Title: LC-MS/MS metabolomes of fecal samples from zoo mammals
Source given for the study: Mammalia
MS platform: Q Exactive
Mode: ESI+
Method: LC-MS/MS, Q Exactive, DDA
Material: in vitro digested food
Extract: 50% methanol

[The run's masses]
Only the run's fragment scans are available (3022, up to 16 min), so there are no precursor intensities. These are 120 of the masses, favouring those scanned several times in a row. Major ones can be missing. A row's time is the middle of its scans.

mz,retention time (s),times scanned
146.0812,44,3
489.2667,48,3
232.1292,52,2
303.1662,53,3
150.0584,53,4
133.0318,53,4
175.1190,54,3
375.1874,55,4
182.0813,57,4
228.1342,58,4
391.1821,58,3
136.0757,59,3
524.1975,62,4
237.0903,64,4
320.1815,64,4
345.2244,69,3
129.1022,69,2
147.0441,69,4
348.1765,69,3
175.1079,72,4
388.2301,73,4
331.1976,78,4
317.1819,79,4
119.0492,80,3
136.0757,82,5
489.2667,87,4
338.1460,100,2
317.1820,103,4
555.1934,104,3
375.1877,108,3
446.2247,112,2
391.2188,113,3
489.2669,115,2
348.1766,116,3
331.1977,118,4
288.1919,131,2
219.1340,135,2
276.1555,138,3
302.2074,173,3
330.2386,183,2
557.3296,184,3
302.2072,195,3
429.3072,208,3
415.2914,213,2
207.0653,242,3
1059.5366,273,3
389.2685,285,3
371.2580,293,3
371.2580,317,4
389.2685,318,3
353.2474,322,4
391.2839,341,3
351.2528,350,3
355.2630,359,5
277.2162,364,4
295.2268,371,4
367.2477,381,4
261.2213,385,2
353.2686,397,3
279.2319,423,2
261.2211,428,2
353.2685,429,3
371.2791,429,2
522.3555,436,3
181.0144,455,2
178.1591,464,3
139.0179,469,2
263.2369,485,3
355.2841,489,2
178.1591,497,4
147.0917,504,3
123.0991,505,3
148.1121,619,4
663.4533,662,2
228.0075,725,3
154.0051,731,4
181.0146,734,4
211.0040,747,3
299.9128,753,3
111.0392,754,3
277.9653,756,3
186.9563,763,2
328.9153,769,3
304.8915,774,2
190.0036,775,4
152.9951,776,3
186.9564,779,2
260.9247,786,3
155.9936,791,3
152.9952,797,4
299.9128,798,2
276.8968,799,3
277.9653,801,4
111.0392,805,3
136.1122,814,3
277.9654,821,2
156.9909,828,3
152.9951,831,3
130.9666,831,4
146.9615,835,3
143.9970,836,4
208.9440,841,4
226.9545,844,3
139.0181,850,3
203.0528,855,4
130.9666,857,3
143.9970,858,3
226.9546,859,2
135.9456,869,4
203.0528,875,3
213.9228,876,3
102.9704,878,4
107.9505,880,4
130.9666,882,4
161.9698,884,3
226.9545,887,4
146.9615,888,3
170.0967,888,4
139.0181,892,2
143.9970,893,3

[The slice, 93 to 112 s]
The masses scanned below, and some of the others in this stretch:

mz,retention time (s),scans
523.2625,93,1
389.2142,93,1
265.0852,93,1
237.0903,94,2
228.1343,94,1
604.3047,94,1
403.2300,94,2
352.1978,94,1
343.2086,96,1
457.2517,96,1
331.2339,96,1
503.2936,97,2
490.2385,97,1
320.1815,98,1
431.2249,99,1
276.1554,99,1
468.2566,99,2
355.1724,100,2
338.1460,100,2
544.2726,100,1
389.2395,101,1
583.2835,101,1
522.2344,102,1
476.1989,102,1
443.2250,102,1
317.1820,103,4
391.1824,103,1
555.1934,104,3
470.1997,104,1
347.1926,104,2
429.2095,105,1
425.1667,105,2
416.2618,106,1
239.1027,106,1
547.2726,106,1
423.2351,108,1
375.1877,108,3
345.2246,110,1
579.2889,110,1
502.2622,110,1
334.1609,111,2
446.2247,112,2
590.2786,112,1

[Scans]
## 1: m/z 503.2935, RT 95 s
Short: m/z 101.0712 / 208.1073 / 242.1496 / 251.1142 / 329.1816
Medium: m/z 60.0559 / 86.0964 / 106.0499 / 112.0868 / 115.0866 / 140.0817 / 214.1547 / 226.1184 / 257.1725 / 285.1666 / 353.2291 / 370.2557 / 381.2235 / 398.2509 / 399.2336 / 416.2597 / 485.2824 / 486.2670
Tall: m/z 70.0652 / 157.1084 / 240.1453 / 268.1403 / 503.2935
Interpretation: Assigned product ions: 268.1403 C11H18N5O3+, 157.1084 C6H13N4O+. Likely formula C20H38N8O7 ([M+H]+, ion C20H39N8O7+). Estimated probability 0.99.

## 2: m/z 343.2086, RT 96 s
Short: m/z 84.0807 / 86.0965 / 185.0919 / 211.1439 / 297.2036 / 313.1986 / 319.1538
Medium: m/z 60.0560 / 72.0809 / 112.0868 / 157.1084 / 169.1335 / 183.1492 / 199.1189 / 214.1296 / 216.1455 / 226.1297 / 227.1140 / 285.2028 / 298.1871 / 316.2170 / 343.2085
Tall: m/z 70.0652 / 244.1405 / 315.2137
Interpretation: Precursor loses CO to 315.2137. Peaks explained: 315.2137 C13H27N6O3+, 244.1405 C9H18N5O3+. Ion formula probably C14H27N6O4+. Estimated probability 0.55.
Possible structures for C14H26N6O4 [M+H]+ (probability):
- Arg-Ala-Pro, CC(NC(=O)C(N)CCCN=C(N)N)C(=O)N1CCCC1C(=O)O, p=0.08
- Pro-Arg-Ala, CC(NC(=O)C(CCCN=C(N)N)NC(=O)C1CCCN1)C(=O)O, p=0.07
- alanylprolylarginine, CC(N)C(=O)N1CCCC1C(=O)NC(CCCN=C(N)N)C(=O)O, p=0.07
- Arg-Pro-Ala, CC(NC(=O)C1CCCN1C(=O)C(N)CCCN=C(N)N)C(=O)O, p=0.04
- not listed, p=0.74

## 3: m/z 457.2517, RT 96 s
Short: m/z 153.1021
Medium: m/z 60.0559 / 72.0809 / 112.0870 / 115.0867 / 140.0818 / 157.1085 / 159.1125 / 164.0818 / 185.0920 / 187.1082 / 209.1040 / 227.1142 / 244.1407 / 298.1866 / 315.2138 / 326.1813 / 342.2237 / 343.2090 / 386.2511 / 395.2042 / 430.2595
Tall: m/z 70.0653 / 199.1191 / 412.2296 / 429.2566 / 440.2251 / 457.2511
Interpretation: Precursor loses NH3 to 440.2251, CO to 429.2566, CH3NO to 412.2296. Peaks explained: 429.2566 C17H33N8O5+, 412.2296 C17H30N7O5+, 70.0653 C4H8N+. Ion formula probably C18H33N8O6+. Estimated probability 0.77.

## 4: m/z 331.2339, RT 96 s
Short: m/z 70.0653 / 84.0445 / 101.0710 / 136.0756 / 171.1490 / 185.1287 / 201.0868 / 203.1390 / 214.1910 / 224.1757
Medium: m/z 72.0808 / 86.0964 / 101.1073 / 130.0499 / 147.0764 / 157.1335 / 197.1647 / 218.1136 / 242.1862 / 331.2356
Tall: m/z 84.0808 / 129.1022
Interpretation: Fragment formulas: 129.1022 C6H13N2O+, 84.0808 C5H10N+. [M+H]+ of C15H30N4O4; a weak lead is Lys-Ala-Leu, CC(C)CC(NC(=O)C(C)NC(=O)C(N)CCCCN)C(=O)O or something close to it. Estimated probability 0.52.

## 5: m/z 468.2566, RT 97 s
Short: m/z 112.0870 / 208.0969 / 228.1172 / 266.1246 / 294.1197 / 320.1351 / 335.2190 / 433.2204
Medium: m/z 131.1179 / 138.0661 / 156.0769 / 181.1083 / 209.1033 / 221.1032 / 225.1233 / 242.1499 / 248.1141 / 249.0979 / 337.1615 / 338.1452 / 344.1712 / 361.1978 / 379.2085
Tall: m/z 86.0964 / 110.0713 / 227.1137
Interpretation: Assigned ions: 227.1137 C9H15N4O3+, 110.0713 C5H8N3+, 86.0964 C5H12N+. Likely formula C20H33N7O6 ([M+H]+, ion C20H34N7O6+). Estimated probability 1.00.
Possible structures for C20H33N7O6 [M+H]+ (probability):
- CC(C)CC(N)C(=O)NC(CCC(N)=O)C(=O)NC(Cc1cnc[nH]1)C(=O)NC(C)C(=O)O (in silico), p=0.06
- CCC(C)C(N)C(=O)NC(CCC(N)=O)C(=O)NC(Cc1cnc[nH]1)C(=O)NC(C)C(=O)O (in silico), p=0.05
- not listed, p=0.89

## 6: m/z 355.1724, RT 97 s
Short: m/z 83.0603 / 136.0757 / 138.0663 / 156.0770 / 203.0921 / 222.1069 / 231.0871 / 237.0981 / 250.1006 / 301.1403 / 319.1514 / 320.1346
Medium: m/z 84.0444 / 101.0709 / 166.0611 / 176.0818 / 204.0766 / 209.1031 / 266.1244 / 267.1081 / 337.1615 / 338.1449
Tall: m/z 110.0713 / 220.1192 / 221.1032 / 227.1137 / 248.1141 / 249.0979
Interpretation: Precursor loses NH3 to 338.1449, H2O to 337.1615. Fragment formulas: 249.0979 C11H13N4O3+, 221.1032 C10H13N4O2+. [M+H]+ of C14H22N6O5; a weak lead is CC(NC(=O)C(Cc1cnc[nH]1)NC(=O)C(N)CCC(N)=O)C(=O)O or something close to it. Estimated probability 0.61.

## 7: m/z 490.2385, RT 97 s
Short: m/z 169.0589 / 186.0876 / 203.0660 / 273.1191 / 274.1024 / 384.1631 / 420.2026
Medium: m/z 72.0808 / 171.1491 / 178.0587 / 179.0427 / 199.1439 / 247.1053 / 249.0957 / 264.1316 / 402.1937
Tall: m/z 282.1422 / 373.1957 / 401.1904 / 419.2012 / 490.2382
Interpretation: Comes out with scan 5, and the two masses fit one molecule, C20H33N7O6, as [M+H]+ there and [M+Na]+ here. The ion is then C20H33N7NaO6+.

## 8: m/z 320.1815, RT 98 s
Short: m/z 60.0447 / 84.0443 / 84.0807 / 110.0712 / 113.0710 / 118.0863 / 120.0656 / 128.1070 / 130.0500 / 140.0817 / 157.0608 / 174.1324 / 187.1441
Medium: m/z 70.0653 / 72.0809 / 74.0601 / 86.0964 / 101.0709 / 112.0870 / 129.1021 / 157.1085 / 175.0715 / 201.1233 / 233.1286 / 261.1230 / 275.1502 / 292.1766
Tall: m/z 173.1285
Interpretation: Likely formula C13H25N3O6 ([M+H]+, ion C13H26N3O6+). Estimated probability 0.94.
Possible structures for C13H25N3O6 [M+H]+ (probability):
- Thr-Val-Thr, CC(C)C(NC(=O)C(N)C(C)O)C(=O)NC(C(=O)O)C(C)O, p=0.46
- not listed, p=0.54

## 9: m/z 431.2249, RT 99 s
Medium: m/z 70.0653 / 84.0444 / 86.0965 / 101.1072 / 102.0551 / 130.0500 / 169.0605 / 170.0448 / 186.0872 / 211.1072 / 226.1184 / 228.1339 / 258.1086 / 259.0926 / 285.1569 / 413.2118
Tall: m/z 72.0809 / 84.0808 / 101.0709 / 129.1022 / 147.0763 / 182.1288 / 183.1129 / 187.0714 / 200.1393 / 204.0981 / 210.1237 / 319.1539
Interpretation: Assigned product ions: 200.1393 C9H18N3O2+, 183.1129 C9H15N2O2+, 182.1288 C9H16N3O+, 129.1022 C6H13N2O+, 84.0808 C5H10N+, 72.0809 C4H10N+. Ion formula probably C17H31N6O7+. Estimated probability 0.76.

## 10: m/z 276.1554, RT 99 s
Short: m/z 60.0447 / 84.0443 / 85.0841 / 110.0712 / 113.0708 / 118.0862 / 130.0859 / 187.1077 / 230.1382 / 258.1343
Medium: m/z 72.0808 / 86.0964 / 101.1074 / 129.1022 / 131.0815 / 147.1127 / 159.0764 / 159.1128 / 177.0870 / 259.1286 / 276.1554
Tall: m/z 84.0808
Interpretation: Fragment formulas: 129.1022 C6H13N2O+, 84.0808 C5H10N+. Ion formula C11H22N3O5+; adduct and structure open. Estimated probability 1.00.

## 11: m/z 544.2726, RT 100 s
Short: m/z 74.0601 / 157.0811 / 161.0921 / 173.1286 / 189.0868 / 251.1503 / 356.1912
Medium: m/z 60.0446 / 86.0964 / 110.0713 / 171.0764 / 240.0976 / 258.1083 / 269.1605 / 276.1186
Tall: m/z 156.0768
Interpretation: Assigned product ions: 156.0768 C6H10N3O2+, 110.0713 C5H8N3+. Ion formula probably C22H38N7O9+. Estimated probability 0.75.

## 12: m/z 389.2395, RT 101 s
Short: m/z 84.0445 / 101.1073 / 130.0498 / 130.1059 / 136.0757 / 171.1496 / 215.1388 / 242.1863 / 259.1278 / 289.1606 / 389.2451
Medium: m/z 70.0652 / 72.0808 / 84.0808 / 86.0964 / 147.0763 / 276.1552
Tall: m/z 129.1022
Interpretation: Fragments: 276.1552 C11H22N3O5+, 147.0763 C5H11N2O3+, 129.1022 C6H13N2O+, 86.0964 C5H12N+, 84.0808 C5H10N+, 72.0808 C4H10N+. Likely formula C17H32N4O6 ([M+H]+, ion C17H33N4O6+). Estimated probability 0.94.
Possible structures for C17H32N4O6 [M+H]+ (probability):
- Lys-Glu-Ile, CCC(C)C(NC(=O)C(CCC(=O)O)NC(=O)C(N)CCCCN)C(=O)O, p=0.08
- Lys-Glu-Leu, CC(C)CC(NC(=O)C(CCC(=O)O)NC(=O)C(N)CCCCN)C(=O)O, p=0.08
- not listed, p=0.84

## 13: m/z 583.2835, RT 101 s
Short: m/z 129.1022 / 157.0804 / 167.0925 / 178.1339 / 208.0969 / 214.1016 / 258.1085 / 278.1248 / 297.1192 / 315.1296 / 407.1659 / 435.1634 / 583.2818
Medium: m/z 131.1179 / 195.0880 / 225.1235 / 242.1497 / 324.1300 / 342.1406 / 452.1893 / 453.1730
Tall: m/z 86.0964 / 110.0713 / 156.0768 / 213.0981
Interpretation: Fragment formulas: 213.0981 C8H13N4O3+, 156.0768 C6H10N3O2+, 86.0964 C5H12N+. Ion formula probably C24H39N8O9+. Estimated probability 0.82.
Possible structures for C24H38N8O9 [M+H]+ (probability):
- CCC(C)C(NC(=O)C(N)CCC(=O)O)C(=O)NC(CCC(N)=O)C(=O)NCC(=O)NC(Cc1cnc[nH]1)C(=O)O (in silico), p=0.10
- not listed, p=0.90

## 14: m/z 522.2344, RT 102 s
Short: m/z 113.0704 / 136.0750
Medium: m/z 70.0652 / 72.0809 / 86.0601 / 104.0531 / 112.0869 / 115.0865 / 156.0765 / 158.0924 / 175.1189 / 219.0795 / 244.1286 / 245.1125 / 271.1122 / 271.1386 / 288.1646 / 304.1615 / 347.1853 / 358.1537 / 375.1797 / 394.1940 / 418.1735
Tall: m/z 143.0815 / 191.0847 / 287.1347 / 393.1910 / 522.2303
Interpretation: Precursor loses C5H7NO3 to 393.1910. Low-mass fragments fit 158.0924 C6H12N3O2+, 143.0815 C6H11N2O2+, 115.0865 C5H11N2O+, 112.0869 C5H10N3+, 70.0652 C4H8N+.

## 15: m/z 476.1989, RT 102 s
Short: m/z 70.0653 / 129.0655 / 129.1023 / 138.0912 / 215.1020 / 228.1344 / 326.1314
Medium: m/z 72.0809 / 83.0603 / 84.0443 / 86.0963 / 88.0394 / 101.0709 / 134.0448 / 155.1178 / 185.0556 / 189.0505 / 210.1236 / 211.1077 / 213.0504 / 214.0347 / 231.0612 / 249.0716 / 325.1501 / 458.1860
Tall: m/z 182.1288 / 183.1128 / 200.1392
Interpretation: Ion formula probably C18H30N5O10+. Estimated probability 0.55.
Possible structures for C18H29N5O10 [M+H]+ (probability):
- Asn-Leu-Asp-Asp, CC(C)CC(NC(=O)C(N)CC(N)=O)C(=O)NC(CC(=O)O)C(=O)NC(CC(=O)O)C(=O)O, p=0.07
- CC(N)C(=O)NCC(=O)NC(C(=O)NC(CC(=O)O)C(=O)NC(CC(=O)O)C(=O)O)C(C)C (in silico), p=0.06
- not listed, p=0.87

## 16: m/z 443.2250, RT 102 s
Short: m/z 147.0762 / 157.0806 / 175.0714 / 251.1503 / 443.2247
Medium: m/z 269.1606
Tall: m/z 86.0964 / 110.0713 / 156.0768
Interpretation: Fragment formulas: 269.1606 C12H21N4O3+, 156.0768 C6H10N3O2+, 110.0713 C5H8N3+, 86.0964 C5H12N+. Likely formula C18H30N6O7 ([M+H]+, ion C18H31N6O7+). Estimated probability 0.71.
Possible structures for C18H30N6O7 [M+H]+ (probability):
- CCC(C)C(NC(=O)C(CO)NC(=O)C(N)CO)C(=O)NC(Cc1cnc[nH]1)C(=O)O (in silico), p=0.07
- CC(C)CC(NC(=O)C(CO)NC(=O)C(N)CO)C(=O)NC(Cc1cnc[nH]1)C(=O)O (in silico), p=0.03
- not listed, p=0.90

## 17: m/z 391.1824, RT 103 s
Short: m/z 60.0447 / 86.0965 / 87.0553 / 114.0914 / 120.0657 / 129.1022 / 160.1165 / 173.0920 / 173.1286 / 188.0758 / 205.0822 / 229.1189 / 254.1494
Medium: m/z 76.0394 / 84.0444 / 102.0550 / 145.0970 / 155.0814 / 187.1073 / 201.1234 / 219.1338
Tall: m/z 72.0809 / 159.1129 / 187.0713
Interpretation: Assigned ions: 187.1073 C8H15N2O3+, 187.0713 C7H11N2O4+, 159.1129 C7H15N2O2+, 84.0444 C4H6NO+, 76.0394 C2H6NO2+, 72.0809 C4H10N+. Likely formula C15H26N4O8 ([M+H]+, ion C15H27N4O8+). Estimated probability 0.98.
Possible structures for C15H26N4O8 [M+H]+ (probability):
- CC(C)C(NC(=O)C(N)CO)C(=O)NC(CCC(=O)O)C(=O)NCC(=O)O (in silico), p=0.18
- AS-I toxin, CC(C)C(NC(=O)C(N)CO)C(=O)NCC(=O)NC(CCC(=O)O)C(=O)O, p=0.03
- not listed, p=0.79

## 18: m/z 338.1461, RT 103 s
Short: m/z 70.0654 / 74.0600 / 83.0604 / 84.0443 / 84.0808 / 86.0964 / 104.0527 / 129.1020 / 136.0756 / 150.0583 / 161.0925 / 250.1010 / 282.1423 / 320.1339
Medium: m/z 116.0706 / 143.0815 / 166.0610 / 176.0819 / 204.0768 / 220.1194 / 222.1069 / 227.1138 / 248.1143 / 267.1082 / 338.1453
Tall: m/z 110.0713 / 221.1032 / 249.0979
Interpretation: Appears at about the same time as scan 6, and together they fit one molecule, C14H22N6O5, as [M+H]+ there and [M+H-NH3]+ here. That would make the ion C14H20N5O5+.

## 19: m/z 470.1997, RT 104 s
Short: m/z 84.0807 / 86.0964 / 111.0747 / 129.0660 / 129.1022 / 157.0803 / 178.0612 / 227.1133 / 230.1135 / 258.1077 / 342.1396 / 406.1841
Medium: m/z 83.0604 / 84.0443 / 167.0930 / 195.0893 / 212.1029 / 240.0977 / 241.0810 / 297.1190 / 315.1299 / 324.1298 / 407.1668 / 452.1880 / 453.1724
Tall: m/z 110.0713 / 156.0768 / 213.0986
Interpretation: Assigned product ions: 156.0768 C6H10N3O2+, 110.0713 C5H8N3+. Likely formula C18H27N7O8 ([M+H]+, ion C18H28N7O8+). Estimated probability 1.00.
Possible structures for C18H27N7O8 [M+H]+ (probability):
- NC(=O)CCC(N)C(=O)NC(CCC(=O)O)C(=O)NCC(=O)NC(Cc1cnc[nH]1)C(=O)O (in silico), p=0.20
- not listed, p=0.80

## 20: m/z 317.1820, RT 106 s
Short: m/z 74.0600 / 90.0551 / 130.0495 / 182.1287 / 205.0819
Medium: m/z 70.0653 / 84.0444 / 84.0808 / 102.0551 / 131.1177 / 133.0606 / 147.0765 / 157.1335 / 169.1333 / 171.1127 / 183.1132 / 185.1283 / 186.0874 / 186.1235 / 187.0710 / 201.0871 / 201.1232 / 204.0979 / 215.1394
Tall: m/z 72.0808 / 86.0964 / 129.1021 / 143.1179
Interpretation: Fragments: 157.1335 C8H17N2O+, 147.0765 C5H11N2O3+, 143.1179 C7H15N2O+, 129.1021 C6H13N2O+, 86.0964 C5H12N+, 72.0808 C4H10N+. Likely formula C13H24N4O5 ([M+H]+, ion C13H25N4O5+). Estimated probability 0.95.

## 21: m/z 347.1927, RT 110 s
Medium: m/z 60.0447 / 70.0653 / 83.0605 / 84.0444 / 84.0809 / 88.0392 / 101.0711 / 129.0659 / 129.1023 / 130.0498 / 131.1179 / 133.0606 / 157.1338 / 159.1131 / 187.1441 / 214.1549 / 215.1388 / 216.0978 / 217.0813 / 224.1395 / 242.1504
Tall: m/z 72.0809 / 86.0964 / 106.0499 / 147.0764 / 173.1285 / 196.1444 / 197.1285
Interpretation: Assigned ions: 197.1285 C10H17N2O2+, 196.1444 C10H18N3O+, 86.0964 C5H12N+. [M+H]+ of C14H26N4O6; a weak lead is Gln-Leu-Ser, CC(C)CC(NC(=O)C(N)CCC(N)=O)C(=O)NC(CO)C(=O)O or something close to it. Estimated probability 0.52.
Possible structures for C14H26N4O6 [M+H]+ (probability):
- Gln-Leu-Ser, CC(C)CC(NC(=O)C(N)CCC(N)=O)C(=O)NC(CO)C(=O)O, p=0.40
- Gln-Ile-Ser, CCC(C)C(NC(=O)C(N)CCC(N)=O)C(=O)NC(CO)C(=O)O, p=0.05
- not listed, p=0.55

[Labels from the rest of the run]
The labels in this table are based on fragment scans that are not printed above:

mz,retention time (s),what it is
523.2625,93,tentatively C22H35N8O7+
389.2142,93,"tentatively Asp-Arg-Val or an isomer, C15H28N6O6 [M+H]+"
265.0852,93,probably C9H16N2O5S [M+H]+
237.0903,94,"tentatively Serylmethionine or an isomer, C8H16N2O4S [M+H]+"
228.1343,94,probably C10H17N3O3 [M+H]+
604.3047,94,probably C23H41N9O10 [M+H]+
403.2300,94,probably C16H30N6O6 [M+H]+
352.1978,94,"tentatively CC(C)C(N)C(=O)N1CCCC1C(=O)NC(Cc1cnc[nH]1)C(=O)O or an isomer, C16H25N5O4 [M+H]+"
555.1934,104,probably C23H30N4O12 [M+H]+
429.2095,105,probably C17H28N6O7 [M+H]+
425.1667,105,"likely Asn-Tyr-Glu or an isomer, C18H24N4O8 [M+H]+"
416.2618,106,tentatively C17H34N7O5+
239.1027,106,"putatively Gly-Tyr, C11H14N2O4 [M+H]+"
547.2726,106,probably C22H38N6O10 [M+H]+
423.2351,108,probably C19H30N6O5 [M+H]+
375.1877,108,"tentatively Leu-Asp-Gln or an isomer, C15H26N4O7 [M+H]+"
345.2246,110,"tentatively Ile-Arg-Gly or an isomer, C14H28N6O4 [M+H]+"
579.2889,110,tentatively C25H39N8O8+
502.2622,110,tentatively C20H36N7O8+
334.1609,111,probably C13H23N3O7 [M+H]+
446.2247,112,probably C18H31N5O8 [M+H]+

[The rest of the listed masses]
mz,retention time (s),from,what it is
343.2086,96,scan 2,tentatively C14H27N6O4+
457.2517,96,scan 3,tentatively C18H33N8O6+
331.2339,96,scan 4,"tentatively Lys-Ala-Leu or an isomer, C15H30N4O4 [M+H]+"
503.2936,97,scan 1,probably C20H38N8O7 [M+H]+
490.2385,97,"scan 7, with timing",probably [M+Na]+ of the molecule that gives 468.2566 (C20H33N7O6)
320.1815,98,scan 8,probably C13H25N3O6 [M+H]+
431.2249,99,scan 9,tentatively C17H31N6O7+
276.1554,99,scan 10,C11H22N3O5+
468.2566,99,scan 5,probably C20H33N7O6 [M+H]+
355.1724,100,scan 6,"tentatively CC(NC(=O)C(Cc1cnc[nH]1)NC(=O)C(N)CCC(N)=O)C(=O)O or an isomer, C14H22N6O5 [M+H]+"
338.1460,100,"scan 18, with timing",probably [M+H-NH3]+ of the molecule that gives 355.1724 (C14H22N6O5)
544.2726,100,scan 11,tentatively C22H38N7O9+
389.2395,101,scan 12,probably C17H32N4O6 [M+H]+
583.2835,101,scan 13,tentatively C24H39N8O9+
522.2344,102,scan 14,unknown
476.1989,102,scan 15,tentatively C18H30N5O10+
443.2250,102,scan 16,probably C18H30N6O7 [M+H]+
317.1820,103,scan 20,probably C13H24N4O5 [M+H]+
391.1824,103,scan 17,probably C15H26N4O8 [M+H]+
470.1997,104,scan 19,probably C18H27N7O8 [M+H]+
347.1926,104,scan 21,"tentatively Gln-Leu-Ser or an isomer, C14H26N4O6 [M+H]+"
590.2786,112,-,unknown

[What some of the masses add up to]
- At 99 s, 2 masses probably come from one molecule, C20H33N7O6: 468.2566 [M+H]+ and 490.2385 [M+Na]+.
- At 100 s, 2 masses probably come from one molecule, tentatively CC(NC(=O)C(Cc1cnc[nH]1)NC(=O)C(N)CCC(N)=O)C(=O)O or an isomer (C14H22N6O5): 355.1724 [M+H]+ and 338.1460 [M+H-NH3]+.